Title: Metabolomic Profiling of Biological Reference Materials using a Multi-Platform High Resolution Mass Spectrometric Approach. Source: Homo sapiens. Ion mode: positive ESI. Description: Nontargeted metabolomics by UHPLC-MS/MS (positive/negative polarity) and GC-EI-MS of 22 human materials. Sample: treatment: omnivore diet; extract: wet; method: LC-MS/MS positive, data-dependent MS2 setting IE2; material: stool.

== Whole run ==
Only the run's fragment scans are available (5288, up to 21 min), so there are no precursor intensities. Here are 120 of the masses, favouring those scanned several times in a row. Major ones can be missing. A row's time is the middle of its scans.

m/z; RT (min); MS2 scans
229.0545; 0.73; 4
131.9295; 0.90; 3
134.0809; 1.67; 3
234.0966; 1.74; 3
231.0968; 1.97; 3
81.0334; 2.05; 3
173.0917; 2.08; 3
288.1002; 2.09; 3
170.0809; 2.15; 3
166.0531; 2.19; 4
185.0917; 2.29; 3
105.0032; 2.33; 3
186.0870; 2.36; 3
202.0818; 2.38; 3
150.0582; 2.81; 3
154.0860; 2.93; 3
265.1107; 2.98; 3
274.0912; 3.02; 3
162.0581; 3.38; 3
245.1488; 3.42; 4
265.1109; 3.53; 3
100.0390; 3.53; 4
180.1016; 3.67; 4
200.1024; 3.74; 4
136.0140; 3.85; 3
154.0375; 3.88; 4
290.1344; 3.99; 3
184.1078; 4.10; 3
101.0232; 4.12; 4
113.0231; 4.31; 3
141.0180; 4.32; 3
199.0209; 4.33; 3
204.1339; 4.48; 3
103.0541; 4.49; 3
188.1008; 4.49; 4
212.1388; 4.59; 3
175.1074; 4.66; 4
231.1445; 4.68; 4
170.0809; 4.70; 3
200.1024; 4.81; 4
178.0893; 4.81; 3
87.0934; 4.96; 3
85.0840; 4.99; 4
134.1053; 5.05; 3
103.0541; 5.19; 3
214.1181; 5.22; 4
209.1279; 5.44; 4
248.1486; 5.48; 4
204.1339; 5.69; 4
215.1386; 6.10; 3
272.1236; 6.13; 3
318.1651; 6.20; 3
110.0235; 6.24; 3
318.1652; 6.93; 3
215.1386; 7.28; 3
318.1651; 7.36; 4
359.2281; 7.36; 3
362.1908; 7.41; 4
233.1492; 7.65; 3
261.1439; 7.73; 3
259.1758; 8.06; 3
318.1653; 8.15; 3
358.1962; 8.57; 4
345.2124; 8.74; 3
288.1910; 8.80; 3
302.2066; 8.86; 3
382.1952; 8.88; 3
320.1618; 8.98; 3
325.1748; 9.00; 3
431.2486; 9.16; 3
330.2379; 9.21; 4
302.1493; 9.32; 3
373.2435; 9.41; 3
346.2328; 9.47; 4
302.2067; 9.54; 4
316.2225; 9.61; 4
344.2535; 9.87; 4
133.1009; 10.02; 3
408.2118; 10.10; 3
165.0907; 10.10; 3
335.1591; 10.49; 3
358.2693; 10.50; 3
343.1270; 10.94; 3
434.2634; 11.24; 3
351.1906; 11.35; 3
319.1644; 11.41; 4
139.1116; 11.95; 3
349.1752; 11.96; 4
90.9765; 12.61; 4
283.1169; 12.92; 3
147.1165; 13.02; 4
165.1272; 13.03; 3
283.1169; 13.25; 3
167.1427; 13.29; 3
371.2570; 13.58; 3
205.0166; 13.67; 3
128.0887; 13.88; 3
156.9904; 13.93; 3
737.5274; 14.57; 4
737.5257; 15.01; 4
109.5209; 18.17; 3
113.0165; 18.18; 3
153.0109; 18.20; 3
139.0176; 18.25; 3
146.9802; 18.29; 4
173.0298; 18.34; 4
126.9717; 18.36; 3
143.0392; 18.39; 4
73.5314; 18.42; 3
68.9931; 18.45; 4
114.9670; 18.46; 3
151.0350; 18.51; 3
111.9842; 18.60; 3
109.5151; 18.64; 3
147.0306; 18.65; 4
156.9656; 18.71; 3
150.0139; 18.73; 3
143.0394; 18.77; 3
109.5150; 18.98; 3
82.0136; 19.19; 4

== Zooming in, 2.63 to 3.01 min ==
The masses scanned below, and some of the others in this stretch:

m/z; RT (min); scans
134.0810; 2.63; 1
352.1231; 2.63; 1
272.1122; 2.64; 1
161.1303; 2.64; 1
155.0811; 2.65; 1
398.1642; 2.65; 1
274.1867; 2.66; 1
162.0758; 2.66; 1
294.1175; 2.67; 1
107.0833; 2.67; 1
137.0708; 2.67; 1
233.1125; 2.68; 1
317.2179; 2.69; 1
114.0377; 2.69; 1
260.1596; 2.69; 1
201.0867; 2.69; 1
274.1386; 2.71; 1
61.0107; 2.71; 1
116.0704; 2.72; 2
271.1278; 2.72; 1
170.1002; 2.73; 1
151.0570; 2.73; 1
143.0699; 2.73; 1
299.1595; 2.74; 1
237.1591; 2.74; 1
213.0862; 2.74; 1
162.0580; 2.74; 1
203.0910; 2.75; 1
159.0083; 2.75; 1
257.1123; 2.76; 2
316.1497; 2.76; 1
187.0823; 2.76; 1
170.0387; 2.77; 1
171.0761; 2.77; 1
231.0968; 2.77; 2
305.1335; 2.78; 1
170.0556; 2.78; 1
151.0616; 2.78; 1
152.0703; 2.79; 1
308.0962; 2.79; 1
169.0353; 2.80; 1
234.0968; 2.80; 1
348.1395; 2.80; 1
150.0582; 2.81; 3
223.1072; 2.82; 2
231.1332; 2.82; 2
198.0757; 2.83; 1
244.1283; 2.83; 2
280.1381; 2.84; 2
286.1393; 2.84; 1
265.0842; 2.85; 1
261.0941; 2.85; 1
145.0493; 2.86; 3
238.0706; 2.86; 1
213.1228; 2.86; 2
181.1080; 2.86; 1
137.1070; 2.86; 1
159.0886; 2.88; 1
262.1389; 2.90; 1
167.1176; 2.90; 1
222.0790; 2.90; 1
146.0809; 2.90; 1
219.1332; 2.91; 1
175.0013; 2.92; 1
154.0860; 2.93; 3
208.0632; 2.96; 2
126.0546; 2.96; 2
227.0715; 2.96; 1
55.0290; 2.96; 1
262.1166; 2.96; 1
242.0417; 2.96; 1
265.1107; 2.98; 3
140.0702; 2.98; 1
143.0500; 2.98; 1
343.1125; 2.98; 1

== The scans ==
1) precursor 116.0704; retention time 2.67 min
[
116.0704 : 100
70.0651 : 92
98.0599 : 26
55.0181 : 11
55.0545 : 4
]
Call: Composition C5H10NO2+; not identified further. May be an in-source fragment.
Fragment ions: 55.0181 C3H3O+ (C2H7NO lost); 55.0545 C4H7+ (CH3NO2 lost); 70.0651 C4H8N+ (CH2O2 lost); 98.0599 C5H8NO+ (H2O lost); 116.0704 C5H10NO2+ (precursor)

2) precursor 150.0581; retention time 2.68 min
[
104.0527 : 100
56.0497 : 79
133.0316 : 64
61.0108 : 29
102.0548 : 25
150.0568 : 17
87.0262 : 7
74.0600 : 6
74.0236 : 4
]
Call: Level 2: Methionine | C5H11NO2S | [M+H]+ | C(=O)(O)C(N)CCSC.
Fragment ions: 56.0497 C3H6N+ (C2H6O2S lost); 61.0108 C2H5S+ (C3H7NO2 lost); 74.0236 C2H4NO2+ (C3H8S lost); 74.0600 C3H8NO+ (C2H4OS lost); 87.0262 C4H7S+ (CH5NO2 lost); 102.0548 C4H8NO2+ (CH4S lost); 104.0527 C4H10NS+ (CH2O2 lost); 133.0316 C5H9O2S+ (NH3 lost); 150.0568 C5H12NO2S+ (precursor)

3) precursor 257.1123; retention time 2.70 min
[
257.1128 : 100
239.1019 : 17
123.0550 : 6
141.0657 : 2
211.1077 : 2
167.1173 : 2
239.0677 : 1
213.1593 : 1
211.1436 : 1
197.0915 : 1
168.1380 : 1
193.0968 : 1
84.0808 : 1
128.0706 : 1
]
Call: Composition C11H17N2O5+; not identified further.
Fragment ions: 84.0808 C5H10N+; 123.0550 C6H7N2O+; 128.0706 C6H10NO2+; 141.0657 C6H9N2O2+; 167.1173 C9H15N2O+ (C2H2O4 lost); 193.0968 C10H13N2O2+ (CH2O2 + H2O lost); 197.0915 C9H13N2O3+ (C2H4O2 lost); 211.1077 C10H15N2O3+ (CH2O2 lost); 239.1019 C11H15N2O4+ (H2O lost); 257.1128 C11H17N2O5+ (precursor)

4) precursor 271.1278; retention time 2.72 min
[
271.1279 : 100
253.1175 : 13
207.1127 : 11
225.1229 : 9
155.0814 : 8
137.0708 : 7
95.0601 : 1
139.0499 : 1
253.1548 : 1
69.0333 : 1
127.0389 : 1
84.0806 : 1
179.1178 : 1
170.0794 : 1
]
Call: Ion C12H19N2O5+, likely [M+H]+ of C12H18N2O5; structure open.
Fragment ions: 69.0333 C4H5O+; 84.0806 C5H10N+; 95.0601 C5H7N2+; 127.0389 C6H7O3+; 137.0708 C7H9N2O+; 139.0499 C6H7N2O2+; 155.0814 C7H11N2O2+; 179.1178 C10H15N2O+ (C2H4O4 lost); 207.1127 C11H15N2O2+ (CH2O2 + H2O lost); 225.1229 C11H17N2O3+ (CH2O2 lost); 253.1175 C12H17N2O4+ (H2O lost); 271.1279 C12H19N2O5+ (precursor)

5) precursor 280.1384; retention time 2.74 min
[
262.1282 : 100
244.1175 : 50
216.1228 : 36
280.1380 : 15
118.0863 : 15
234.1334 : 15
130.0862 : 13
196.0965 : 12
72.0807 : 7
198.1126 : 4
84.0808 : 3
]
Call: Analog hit: a known compound | CC(C)CC(NC(C=O)C(O)C(O)C(O)CO)C(=O)O | [M+H]+ | delta -14.0157 | -CH2. Formula C11H21NO7, [M+H]+. Most simply one CH2 fewer (demethylated form or lower homolog), position undetermined. The scaffold is a hypothesis.
Fragment ions: 72.0807 C4H10N+; 118.0863 C5H12NO2+; 196.0965 C10H14NO3+; 198.1126 C10H16NO3+; 216.1228 C10H18NO4+ (CH2O2 + H2O lost); 234.1334 C10H20NO5+ (CH2O2 lost); 244.1175 C11H18NO5+ (2 H2O lost); 262.1282 C11H20NO6+ (H2O lost); 280.1380 C11H22NO7+ (precursor)

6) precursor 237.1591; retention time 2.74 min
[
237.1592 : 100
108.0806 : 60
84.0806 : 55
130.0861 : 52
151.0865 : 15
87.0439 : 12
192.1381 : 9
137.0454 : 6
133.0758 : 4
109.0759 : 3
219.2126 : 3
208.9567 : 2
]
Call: Composition C13H21N2O2+; not identified further. Likely class: Carboxylic acids and derivatives.
Fragment ions: 84.0806 C5H10N+; 87.0439 C4H7O2+; 108.0806 C7H10N+; 109.0759 C6H9N2+; 130.0861 C6H12NO2+; 133.0758 C8H9N2+; 151.0865 C8H11N2O+ (C5H10O lost); 192.1381 C12H18NO+ (CH3NO lost); 237.1592 C13H21N2O2+ (precursor)

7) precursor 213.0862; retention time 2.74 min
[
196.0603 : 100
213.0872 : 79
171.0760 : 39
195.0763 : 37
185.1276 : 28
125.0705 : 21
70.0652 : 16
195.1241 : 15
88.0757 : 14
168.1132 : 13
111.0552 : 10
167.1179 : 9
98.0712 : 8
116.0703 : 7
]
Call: Best ion formula, uncertain: C9H13N2O4+.
Fragment ions: 70.0652 C4H8N+; 88.0757 C4H10NO+; 111.0552 C5H7N2O+; 116.0703 C5H10NO2+ (C4H3NO2 lost); 125.0705 C6H9N2O+ (C3H4O3 lost); 171.0760 C7H11N2O3+ (C2H2O lost); 195.0763 C9H11N2O3+ (H2O lost); 196.0603 C9H10NO4+ (NH3 lost); 213.0872 C9H13N2O4+ (precursor)

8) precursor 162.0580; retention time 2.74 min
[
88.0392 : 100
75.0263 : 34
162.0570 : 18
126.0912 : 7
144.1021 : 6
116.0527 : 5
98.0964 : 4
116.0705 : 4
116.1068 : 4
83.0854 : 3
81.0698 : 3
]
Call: Composition C6H12NO2S+; not identified further.
Fragment ions: 75.0263 C3H7S+ (C3H5NO2 lost); 88.0392 C3H6NO2+ (C3H6S lost); 98.0964 C6H12N+ (O2S lost); 116.0527 C5H10NS+ (CH2O2 lost); 162.0570 C6H12NO2S+ (precursor)

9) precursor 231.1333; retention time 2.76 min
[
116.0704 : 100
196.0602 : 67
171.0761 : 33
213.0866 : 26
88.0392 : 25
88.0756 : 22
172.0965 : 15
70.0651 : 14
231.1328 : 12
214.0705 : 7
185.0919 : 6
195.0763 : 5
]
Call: Composition C10H19N2O4+; not identified further.
Fragment ions: 70.0651 C4H8N+; 88.0392 C3H6NO2+; 88.0756 C4H10NO+; 116.0704 C5H10NO2+; 171.0761 C7H11N2O3+ (C3H8O lost); 172.0965 C8H14NO3+ (C2H5NO lost); 185.0919 C8H13N2O3+ (C2H6O lost); 231.1328 C10H19N2O4+ (precursor)

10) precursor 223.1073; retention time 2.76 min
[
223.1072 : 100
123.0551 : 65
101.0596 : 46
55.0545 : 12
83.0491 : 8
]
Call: [M]+ of C11H15N2O3; a weak lead is 5-(3-carbamoylpyridin-1-ium-1-yl)pentanoic acid, NC(=O)c1ccc[n+](CCCCC(=O)O)c1 or something close to it.
Candidates for C11H15N2O3 [M]+, with the chance of each: 5-(3-carbamoylpyridin-1-ium-1-yl)pentanoic acid, NC(=O)c1ccc[n+](CCCCC(=O)O)c1: 48%; 5-(4-carbamoylpyridin-1-ium-1-yl)pentanoic acid, NC(=O)c1cc[n+](CCCCC(=O)O)cc1: 12%; something else: 40%
Fragment ions: 55.0545 C4H7+; 83.0491 C5H7O+; 101.0596 C5H9O2+; 123.0551 C6H7N2O+; 223.1072 C11H15N2O3+ (precursor)

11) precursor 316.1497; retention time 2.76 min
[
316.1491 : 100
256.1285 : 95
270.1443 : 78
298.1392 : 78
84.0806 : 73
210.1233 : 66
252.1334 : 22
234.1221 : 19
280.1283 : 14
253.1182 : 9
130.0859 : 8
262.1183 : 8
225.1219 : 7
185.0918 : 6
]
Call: Ion C13H22N3O6+, likely [M+H]+ of C13H21N3O6; structure open.
Fragment ions: 84.0806 C5H10N+; 130.0859 C6H12NO2+; 185.0918 C8H13N2O3+; 210.1233 C10H16N3O2+; 252.1334 C12H18N3O3+ (CH2O2 + H2O lost); 253.1182 C12H17N2O4+ (CH5NO2 lost); 256.1285 C11H18N3O4+ (C2H4O2 lost); 262.1183 C13H16N3O3+ (3 H2O lost); 270.1443 C12H20N3O4+ (CH2O2 lost); 280.1283 C13H18N3O4+ (2 H2O lost); 298.1392 C13H20N3O5+ (H2O lost); 316.1491 C13H22N3O6+ (precursor)

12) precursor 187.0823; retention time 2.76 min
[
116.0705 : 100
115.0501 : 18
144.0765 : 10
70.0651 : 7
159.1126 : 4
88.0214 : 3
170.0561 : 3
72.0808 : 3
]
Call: Composition C6H11N4O3+; not identified further.
Fragment ions: 70.0651 C4H8N+; 115.0501 C4H7N2O2+ (C2H4N2O lost); 116.0705 C5H10NO2+ (CHN3O lost); 144.0765 C5H10N3O2+ (HNCO lost)

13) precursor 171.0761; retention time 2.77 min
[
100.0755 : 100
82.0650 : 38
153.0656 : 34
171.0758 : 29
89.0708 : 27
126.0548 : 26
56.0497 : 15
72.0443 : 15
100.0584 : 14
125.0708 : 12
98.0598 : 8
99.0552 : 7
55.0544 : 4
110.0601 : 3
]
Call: Composition C7H11N2O3+; not identified further.
Fragment ions: 55.0544 C4H7+; 56.0497 C3H6N+; 72.0443 C3H6NO+ (C4H5NO2 lost); 82.0650 C5H8N+ (C2H3NO3 lost); 89.0708 C3H9N2O+ (C4H2O2 lost); 98.0598 C5H8NO+ (C2H3NO2 lost); 99.0552 C4H7N2O+ (C3H4O2 lost); 100.0755 C5H10NO+ (C2HNO2 lost); 125.0708 C6H9N2O+ (CH2O2 lost); 126.0548 C6H8NO2+ (CH3NO lost); 153.0656 C7H9N2O2+ (H2O lost); 171.0758 C7H11N2O3+ (precursor)

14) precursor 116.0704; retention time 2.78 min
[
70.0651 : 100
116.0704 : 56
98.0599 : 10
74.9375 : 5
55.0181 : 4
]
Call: Composition C5H10NO2+; not identified further.
Fragment ions: 70.0651 C4H8N+ (CH2O2 lost); 98.0599 C5H8NO+ (H2O lost); 116.0704 C5H10NO2+ (precursor)

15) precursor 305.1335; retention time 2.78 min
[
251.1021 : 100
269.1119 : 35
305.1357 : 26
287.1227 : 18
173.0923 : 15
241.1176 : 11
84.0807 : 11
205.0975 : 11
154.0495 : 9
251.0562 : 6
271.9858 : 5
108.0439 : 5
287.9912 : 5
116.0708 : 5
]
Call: Composition C12H21N2O7+; not identified further.
Fragment ions: 84.0807 C5H10N+; 108.0439 C6H6NO+; 116.0708 C5H10NO2+; 154.0495 C7H8NO3+; 173.0923 C7H13N2O3+; 205.0975 C11H13N2O2+; 241.1176 C11H17N2O4+ (CH2O2 + H2O lost); 251.1021 C12H15N2O4+ (3 H2O lost); 269.1119 C12H17N2O5+ (2 H2O lost); 287.1227 C12H19N2O6+ (H2O lost); 305.1357 C12H21N2O7+ (precursor)

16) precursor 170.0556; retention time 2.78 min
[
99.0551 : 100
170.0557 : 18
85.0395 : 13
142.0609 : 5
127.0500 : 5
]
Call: Composition C6H8N3O3+; not identified further.
Fragment ions: 85.0395 C3H5N2O+ (C3H3NO2 lost); 99.0551 C4H7N2O+ (C2HNO2 lost); 127.0500 C5H7N2O2+ (HNCO lost); 142.0609 C5H8N3O2+ (CO lost); 170.0557 C6H8N3O3+ (precursor)

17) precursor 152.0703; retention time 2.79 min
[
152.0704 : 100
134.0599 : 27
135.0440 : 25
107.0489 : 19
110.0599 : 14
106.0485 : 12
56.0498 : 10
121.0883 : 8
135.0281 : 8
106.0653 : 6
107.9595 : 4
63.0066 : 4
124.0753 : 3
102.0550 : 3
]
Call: Composition C8H10NO2+; not identified further. May be an in-source fragment.
Fragment ions: 56.0498 C3H6N+ (C5H4O2 lost); 102.0550 C4H8NO2+ (C4H2 lost); 106.0653 C7H8N+ (CH2O2 lost); 107.0489 C7H7O+ (CH3NO lost); 110.0599 C6H8NO+ (C2H2O lost); 124.0753 C7H10NO+ (CO lost); 134.0599 C8H8NO+ (H2O lost); 135.0440 C8H7O2+ (NH3 lost); 152.0704 C8H10NO2+ (precursor)

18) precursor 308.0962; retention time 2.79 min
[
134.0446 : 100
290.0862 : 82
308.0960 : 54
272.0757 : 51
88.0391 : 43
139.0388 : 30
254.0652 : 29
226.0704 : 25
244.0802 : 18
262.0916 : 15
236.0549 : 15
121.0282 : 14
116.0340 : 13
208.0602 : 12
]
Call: The ion is best explained as C11H18NO9+.
Fragment ions: 88.0391 C3H6NO2+; 116.0340 C4H6NO3+; 121.0282 C7H5O2+; 134.0446 C4H8NO4+; 139.0388 C7H7O3+; 208.0602 C10H10NO4+; 226.0704 C10H12NO5+; 236.0549 C11H10NO5+; 254.0652 C11H12NO6+ (3 H2O lost); 262.0916 C10H16NO7+ (CH2O2 lost); 272.0757 C11H14NO7+ (2 H2O lost); 290.0862 C11H16NO8+ (H2O lost); 308.0960 C11H18NO9+ (precursor)

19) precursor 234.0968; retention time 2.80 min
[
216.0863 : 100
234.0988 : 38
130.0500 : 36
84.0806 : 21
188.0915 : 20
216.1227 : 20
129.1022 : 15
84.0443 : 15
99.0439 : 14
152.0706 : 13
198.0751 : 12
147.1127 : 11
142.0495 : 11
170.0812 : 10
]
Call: Ion C9H16NO6+, likely [M+H]+ of C9H15NO6; structure open.
Fragment ions: 84.0443 C4H6NO+; 84.0806 C5H10N+; 99.0439 C5H7O2+; 130.0500 C5H8NO3+; 142.0495 C6H8NO3+ (C3H8O3 lost); 152.0706 C8H10NO2+; 170.0812 C8H12NO3+ (CH2O2 + H2O lost); 188.0915 C8H14NO4+ (CH2O2 lost); 198.0751 C9H12NO4+ (2 H2O lost); 216.0863 C9H14NO5+ (H2O lost); 234.0988 C9H16NO6+ (precursor)

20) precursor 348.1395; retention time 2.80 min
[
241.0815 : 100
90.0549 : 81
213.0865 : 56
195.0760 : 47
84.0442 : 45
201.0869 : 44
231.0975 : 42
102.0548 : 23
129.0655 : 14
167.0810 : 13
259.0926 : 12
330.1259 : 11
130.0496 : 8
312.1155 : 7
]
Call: [M+H]+ of C13H21N3O8; probably Glu-Glu-Ala, CC(NC(=O)C(CCC(=O)O)NC(=O)C(N)CCC(=O)O)C(=O)O or a near isomer.
Fragment ions: 84.0442 C4H6NO+; 90.0549 C3H8NO2+; 102.0548 C4H8NO2+; 129.0655 C5H9N2O2+; 130.0496 C5H8NO3+; 167.0810 C8H11N2O2+; 195.0760 C9H11N2O3+; 201.0869 C8H13N2O4+; 213.0865 C9H13N2O4+; 231.0975 C9H15N2O5+; 241.0815 C10H13N2O5+; 259.0926 C10H15N2O6+ (C3H7NO2 lost)

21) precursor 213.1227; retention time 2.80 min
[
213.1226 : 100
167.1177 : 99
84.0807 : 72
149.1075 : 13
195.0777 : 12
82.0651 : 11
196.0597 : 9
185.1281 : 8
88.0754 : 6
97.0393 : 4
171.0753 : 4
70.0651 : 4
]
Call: Composition C10H17N2O3+; not identified further. Likely class: Carboxylic acids and derivatives.
Fragment ions: 82.0651 C5H8N+; 84.0807 C5H10N+; 88.0754 C4H10NO+; 149.1075 C9H13N2+ (CH2O2 + H2O lost); 167.1177 C9H15N2O+ (CH2O2 lost); 185.1281 C9H17N2O2+ (CO lost); 213.1226 C10H17N2O3+ (precursor)

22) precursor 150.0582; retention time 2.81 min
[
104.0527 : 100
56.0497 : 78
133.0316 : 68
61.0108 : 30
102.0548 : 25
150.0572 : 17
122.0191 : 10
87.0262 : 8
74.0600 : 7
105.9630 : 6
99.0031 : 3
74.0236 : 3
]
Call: Putatively Methionine (C5H11NO2S, [M+H]+): CSCCC(N)C(=O)O.
Fragment ions: 56.0497 C3H6N+ (C2H6O2S lost); 61.0108 C2H5S+ (C3H7NO2 lost); 74.0236 C2H4NO2+ (C3H8S lost); 74.0600 C3H8NO+ (C2H4OS lost); 87.0262 C4H7S+ (CH5NO2 lost); 102.0548 C4H8NO2+ (CH4S lost); 104.0527 C4H10NS+ (CH2O2 lost); 133.0316 C5H9O2S+ (NH3 lost); 150.0572 C5H12NO2S+ (precursor)

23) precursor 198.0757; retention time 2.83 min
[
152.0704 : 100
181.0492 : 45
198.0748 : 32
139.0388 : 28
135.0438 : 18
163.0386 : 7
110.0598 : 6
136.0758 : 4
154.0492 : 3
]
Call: C9H11NO4, seen as [M+H]+. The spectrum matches dopa, c1(O)ccc(CC(N)C(=O)O)cc1O (MSI level 2). Isomers are not excluded.
Fragment ions: 135.0438 C8H7O2+ (CH5NO2 lost); 139.0388 C7H7O3+ (C2H5NO lost); 152.0704 C8H10NO2+ (CH2O2 lost); 154.0492 C7H8NO3+ (C2H4O lost); 163.0386 C9H7O3+ (H2O + NH3 lost); 181.0492 C9H9O4+ (NH3 lost); 198.0748 C9H12NO4+ (precursor)

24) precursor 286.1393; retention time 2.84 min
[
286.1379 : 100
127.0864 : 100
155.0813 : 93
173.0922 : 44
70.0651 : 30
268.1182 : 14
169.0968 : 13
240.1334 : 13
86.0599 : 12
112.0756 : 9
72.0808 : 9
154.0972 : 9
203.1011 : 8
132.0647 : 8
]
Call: [M+H]+ of C12H19N3O5; probably Glycyl-prolyl-hydroxyproline, NCC(=O)N1CCCC1C(=O)N1CC(O)CC1C(=O)O or a near isomer.
Fragment ions: 70.0651 C4H8N+; 72.0808 C4H10N+; 86.0599 C4H8NO+; 112.0756 C6H10NO+; 127.0864 C6H11N2O+; 132.0647 C5H10NO3+; 154.0972 C7H12N3O+; 155.0813 C7H11N2O2+; 169.0968 C8H13N2O2+; 173.0922 C7H13N2O3+; 240.1334 C11H18N3O3+ (CH2O2 lost); 286.1379 C12H20N3O5+ (precursor)

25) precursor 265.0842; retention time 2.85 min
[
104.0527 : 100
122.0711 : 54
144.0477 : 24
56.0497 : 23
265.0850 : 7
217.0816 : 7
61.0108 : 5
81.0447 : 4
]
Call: Ion C9H17N2O5S+, likely [M+H]+ of C9H16N2O5S; structure open. This scan alone may not settle the call.
Fragment ions: 56.0497 C3H6N+; 61.0108 C2H5S+; 81.0447 C4H5N2+; 104.0527 C4H10NS+; 144.0477 C6H10NOS+; 217.0816 C8H13N2O5+ (CH4S lost); 265.0850 C9H17N2O5S+ (precursor)

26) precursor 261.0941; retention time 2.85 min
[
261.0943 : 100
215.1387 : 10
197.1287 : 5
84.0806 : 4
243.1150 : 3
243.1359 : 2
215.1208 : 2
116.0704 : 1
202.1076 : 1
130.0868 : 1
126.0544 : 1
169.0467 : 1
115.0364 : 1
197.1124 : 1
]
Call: Precursor loses C6H10O4 to 115.0364. Fragments with one fitting formula: 126.0544 C6H8NO2+, 116.0704 C5H10NO2+, 84.0806 C5H10N+. Commonly read as 84.0806 (lysine or pipecolate immonium), though other structures fit. No formula scored well. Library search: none.

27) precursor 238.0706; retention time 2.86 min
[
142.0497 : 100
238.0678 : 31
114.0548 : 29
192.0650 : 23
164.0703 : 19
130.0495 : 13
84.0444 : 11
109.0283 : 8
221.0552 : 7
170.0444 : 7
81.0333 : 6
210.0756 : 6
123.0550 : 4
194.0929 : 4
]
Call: Composition C11H12NO5+; not identified further. Likely class: Carboxylic acids and derivatives.
Fragment ions: 81.0333 C5H5O+; 84.0444 C4H6NO+; 109.0283 C6H5O2+; 114.0548 C5H8NO2+; 130.0495 C5H8NO3+; 142.0497 C6H8NO3+ (C5H4O2 lost); 164.0703 C9H10NO2+ (C2H2O3 lost); 170.0444 C7H8NO4+ (C4H4O lost); 192.0650 C10H10NO3+ (CH2O2 lost); 210.0756 C10H12NO4+ (CO lost); 238.0678 C11H12NO5+ (precursor)

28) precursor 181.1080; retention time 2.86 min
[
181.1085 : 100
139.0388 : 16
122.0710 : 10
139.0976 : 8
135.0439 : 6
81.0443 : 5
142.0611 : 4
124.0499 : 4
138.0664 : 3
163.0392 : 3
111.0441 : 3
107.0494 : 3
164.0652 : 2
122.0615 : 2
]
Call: Best ion formula, uncertain: C8H13N4O+.

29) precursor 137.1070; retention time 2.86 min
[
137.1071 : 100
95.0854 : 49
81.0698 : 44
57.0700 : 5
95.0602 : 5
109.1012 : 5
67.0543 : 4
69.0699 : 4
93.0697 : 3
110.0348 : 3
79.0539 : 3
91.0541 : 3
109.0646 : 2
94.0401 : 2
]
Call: Composition C8H13N2+; not identified further.
Fragment ions: 57.0700 C4H9+ (C4H4N2 lost); 67.0543 C5H7+ (C3H6N2 lost); 69.0699 C5H9+ (C3H4N2 lost); 79.0539 C6H7+ (C2H6N2 lost); 81.0698 C6H9+ (C2H4N2 lost); 91.0541 C7H7+ (CH6N2 lost); 93.0697 C7H9+ (CH4N2 lost); 95.0602 C5H7N2+ (C3H6 lost); 95.0854 C7H11+ (CH2N2 lost); 137.1071 C8H13N2+ (precursor)

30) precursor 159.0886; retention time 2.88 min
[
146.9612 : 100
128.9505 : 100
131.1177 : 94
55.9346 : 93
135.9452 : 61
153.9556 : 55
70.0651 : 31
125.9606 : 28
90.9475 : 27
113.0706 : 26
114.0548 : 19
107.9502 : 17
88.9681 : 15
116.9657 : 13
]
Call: Likely inorganic or metal-containing ion.

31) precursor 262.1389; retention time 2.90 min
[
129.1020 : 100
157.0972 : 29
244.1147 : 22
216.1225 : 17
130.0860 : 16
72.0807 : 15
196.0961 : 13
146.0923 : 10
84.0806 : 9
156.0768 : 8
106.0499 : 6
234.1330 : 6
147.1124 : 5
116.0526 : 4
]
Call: Ion C10H20N3O5+, likely [M+H]+ of C10H19N3O5; structure open.
Candidates for C10H19N3O5 [M+H]+, with the chance of each: Gly-Val-Ser, CC(C)C(NC(=O)CN)C(=O)NC(CO)C(=O)O: 10%; something else: 90%
Fragment ions: 72.0807 C4H10N+; 84.0806 C5H10N+; 106.0499 C3H8NO3+; 129.1020 C6H13N2O+; 130.0860 C6H12NO2+; 146.0923 C5H12N3O2+; 147.1124 C6H15N2O2+; 156.0768 C6H10N3O2+; 157.0972 C7H13N2O2+

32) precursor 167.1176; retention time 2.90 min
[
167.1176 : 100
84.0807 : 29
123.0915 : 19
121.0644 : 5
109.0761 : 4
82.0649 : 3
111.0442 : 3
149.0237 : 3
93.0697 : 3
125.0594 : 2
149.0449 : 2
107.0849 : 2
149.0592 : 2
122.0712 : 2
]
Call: Composition C9H15N2O+; not identified further. May be an in-source fragment.
Fragment ions: 82.0649 C5H8N+ (C4H7NO lost); 84.0807 C5H10N+ (C4H5NO lost); 93.0697 C7H9+ (C2H6N2O lost); 107.0849 C8H11+ (CH4N2O lost); 109.0761 C6H9N2+ (C3H6O lost); 121.0644 C8H9O+ (CH6N2 lost); 123.0915 C7H11N2+ (C2H4O lost); 167.1176 C9H15N2O+ (precursor)

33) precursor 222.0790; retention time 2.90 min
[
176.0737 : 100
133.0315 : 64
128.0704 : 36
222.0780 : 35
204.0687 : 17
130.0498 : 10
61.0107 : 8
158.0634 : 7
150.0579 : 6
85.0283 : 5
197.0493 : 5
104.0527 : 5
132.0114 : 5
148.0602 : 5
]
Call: Ion C8H16NO4S+, likely [M+H]+ of C8H15NO4S; structure open.
Fragment ions: 61.0107 C2H5S+; 85.0283 C4H5O2+; 104.0527 C4H10NS+; 128.0704 C6H10NO2+ (C2H6O2S lost); 130.0498 C5H8NO3+ (C3H8OS lost); 132.0114 C4H6NO2S+ (C4H10O2 lost); 133.0315 C5H9O2S+ (C3H7NO2 lost); 148.0602 C5H10NO4+ (C3H6S lost); 150.0579 C5H12NO2S+ (C3H4O2 lost); 158.0634 C7H12NOS+ (CH2O2 + H2O lost); 176.0737 C7H14NO2S+ (CH2O2 lost); 204.0687 C8H14NO3S+ (H2O lost); 222.0780 C8H16NO4S+ (precursor)

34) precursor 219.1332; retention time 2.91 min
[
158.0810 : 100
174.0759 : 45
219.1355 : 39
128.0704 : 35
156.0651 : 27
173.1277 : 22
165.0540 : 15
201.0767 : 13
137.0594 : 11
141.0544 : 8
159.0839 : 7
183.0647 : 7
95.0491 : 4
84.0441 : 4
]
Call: Ion C9H19N2O4+, likely [M+H]+ of C9H18N2O4; structure open. Likely class: Carboxylic acids and derivatives.
Fragment ions: 95.0491 C6H7O+; 128.0704 C6H10NO2+ (C3H9NO2 lost); 137.0594 C8H9O2+; 141.0544 C7H9O3+; 156.0651 C7H10NO3+; 158.0810 C7H12NO3+ (C2H7NO lost); 173.1277 C8H17N2O2+ (CH2O2 lost); 174.0759 C7H12NO4+ (C2H7N lost); 219.1355 C9H19N2O4+ (precursor)

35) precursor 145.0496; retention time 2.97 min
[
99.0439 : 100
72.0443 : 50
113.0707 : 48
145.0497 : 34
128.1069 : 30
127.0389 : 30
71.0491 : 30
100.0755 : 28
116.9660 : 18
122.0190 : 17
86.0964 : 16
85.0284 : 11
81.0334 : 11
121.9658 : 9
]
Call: Precursor loses H2O to 127.0389, CH2O2 to 99.0439, C2H4O2 to 85.0284, C2H2O3 to 71.0491. Fragments with one fitting formula: 127.0389 C6H7O3+, 99.0439 C5H7O2+, 85.0284 C4H5O2+, 81.0334 C5H5O+, 72.0443 C3H6NO+, 71.0491 C4H7O+. No formula scored well. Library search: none.

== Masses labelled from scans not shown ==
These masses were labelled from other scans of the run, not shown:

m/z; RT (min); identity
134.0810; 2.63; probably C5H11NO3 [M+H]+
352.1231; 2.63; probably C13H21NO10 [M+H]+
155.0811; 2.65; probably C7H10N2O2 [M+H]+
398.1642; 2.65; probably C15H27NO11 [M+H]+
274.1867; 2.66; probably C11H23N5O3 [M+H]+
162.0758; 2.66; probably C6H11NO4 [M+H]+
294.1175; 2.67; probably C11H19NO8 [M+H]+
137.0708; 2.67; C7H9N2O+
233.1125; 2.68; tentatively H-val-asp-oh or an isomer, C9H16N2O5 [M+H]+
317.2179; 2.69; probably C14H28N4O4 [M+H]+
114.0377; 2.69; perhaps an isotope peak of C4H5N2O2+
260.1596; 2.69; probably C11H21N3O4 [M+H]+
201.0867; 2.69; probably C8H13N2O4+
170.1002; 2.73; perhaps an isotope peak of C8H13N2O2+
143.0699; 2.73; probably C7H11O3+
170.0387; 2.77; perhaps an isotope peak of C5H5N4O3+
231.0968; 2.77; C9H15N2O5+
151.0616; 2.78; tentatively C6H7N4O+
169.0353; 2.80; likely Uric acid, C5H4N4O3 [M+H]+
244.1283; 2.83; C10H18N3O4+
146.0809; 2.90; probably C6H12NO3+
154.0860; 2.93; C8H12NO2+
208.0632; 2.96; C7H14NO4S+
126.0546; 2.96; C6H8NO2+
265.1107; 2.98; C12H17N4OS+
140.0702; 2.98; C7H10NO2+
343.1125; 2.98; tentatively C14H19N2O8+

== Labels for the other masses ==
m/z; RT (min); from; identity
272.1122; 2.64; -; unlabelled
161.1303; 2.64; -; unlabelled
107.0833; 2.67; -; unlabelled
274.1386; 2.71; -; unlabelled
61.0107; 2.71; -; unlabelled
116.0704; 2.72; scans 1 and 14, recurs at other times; C5H10NO2+ (perhaps background, or a peak's tail)
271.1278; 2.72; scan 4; probably C12H18N2O5 [M+H]+
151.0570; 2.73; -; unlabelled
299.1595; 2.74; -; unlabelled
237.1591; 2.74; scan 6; C13H21N2O2+
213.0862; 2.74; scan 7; tentatively C9H13N2O4+
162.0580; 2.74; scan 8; C6H12NO2S+
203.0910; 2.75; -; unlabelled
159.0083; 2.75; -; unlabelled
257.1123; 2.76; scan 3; C11H17N2O5+
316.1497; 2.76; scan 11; probably C13H21N3O6 [M+H]+
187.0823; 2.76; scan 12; C6H11N4O3+
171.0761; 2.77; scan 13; C7H11N2O3+
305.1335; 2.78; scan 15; C12H21N2O7+
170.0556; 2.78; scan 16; C6H8N3O3+
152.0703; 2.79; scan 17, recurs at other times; C8H10NO2+ (perhaps background, or a peak's tail)
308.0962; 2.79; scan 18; C11H18NO9+
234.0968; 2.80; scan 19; probably C9H15NO6 [M+H]+
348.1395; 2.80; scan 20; likely Glu-Glu-Ala or an isomer, C13H21N3O8 [M+H]+
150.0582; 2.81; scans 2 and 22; putatively Methionine, C5H11NO2S [M+H]+
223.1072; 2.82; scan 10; tentatively 5-(3-carbamoylpyridin-1-ium-1-yl)pentanoic acid or an isomer, C11H15N2O3 [M]+
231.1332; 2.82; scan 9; C10H19N2O4+
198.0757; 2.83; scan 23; putatively dopa, C9H11NO4 [M+H]+
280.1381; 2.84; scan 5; probably C11H21NO7 [M+H]+
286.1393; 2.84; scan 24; likely Glycyl-prolyl-hydroxyproline or an isomer, C12H19N3O5 [M+H]+
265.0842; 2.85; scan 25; probably C9H16N2O5S [M+H]+
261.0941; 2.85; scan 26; unlabelled
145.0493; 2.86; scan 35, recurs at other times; unlabelled (perhaps background, or a peak's tail)
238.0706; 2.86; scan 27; C11H12NO5+
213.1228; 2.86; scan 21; C10H17N2O3+
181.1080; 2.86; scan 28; tentatively C8H13N4O+
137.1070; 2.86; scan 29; C8H13N2+
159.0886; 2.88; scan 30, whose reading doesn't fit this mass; unlabelled
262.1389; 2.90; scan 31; probably C10H19N3O5 [M+H]+
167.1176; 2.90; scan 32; C9H15N2O+
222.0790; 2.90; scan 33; probably C8H15NO4S [M+H]+
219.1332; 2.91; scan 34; probably C9H18N2O4 [M+H]+
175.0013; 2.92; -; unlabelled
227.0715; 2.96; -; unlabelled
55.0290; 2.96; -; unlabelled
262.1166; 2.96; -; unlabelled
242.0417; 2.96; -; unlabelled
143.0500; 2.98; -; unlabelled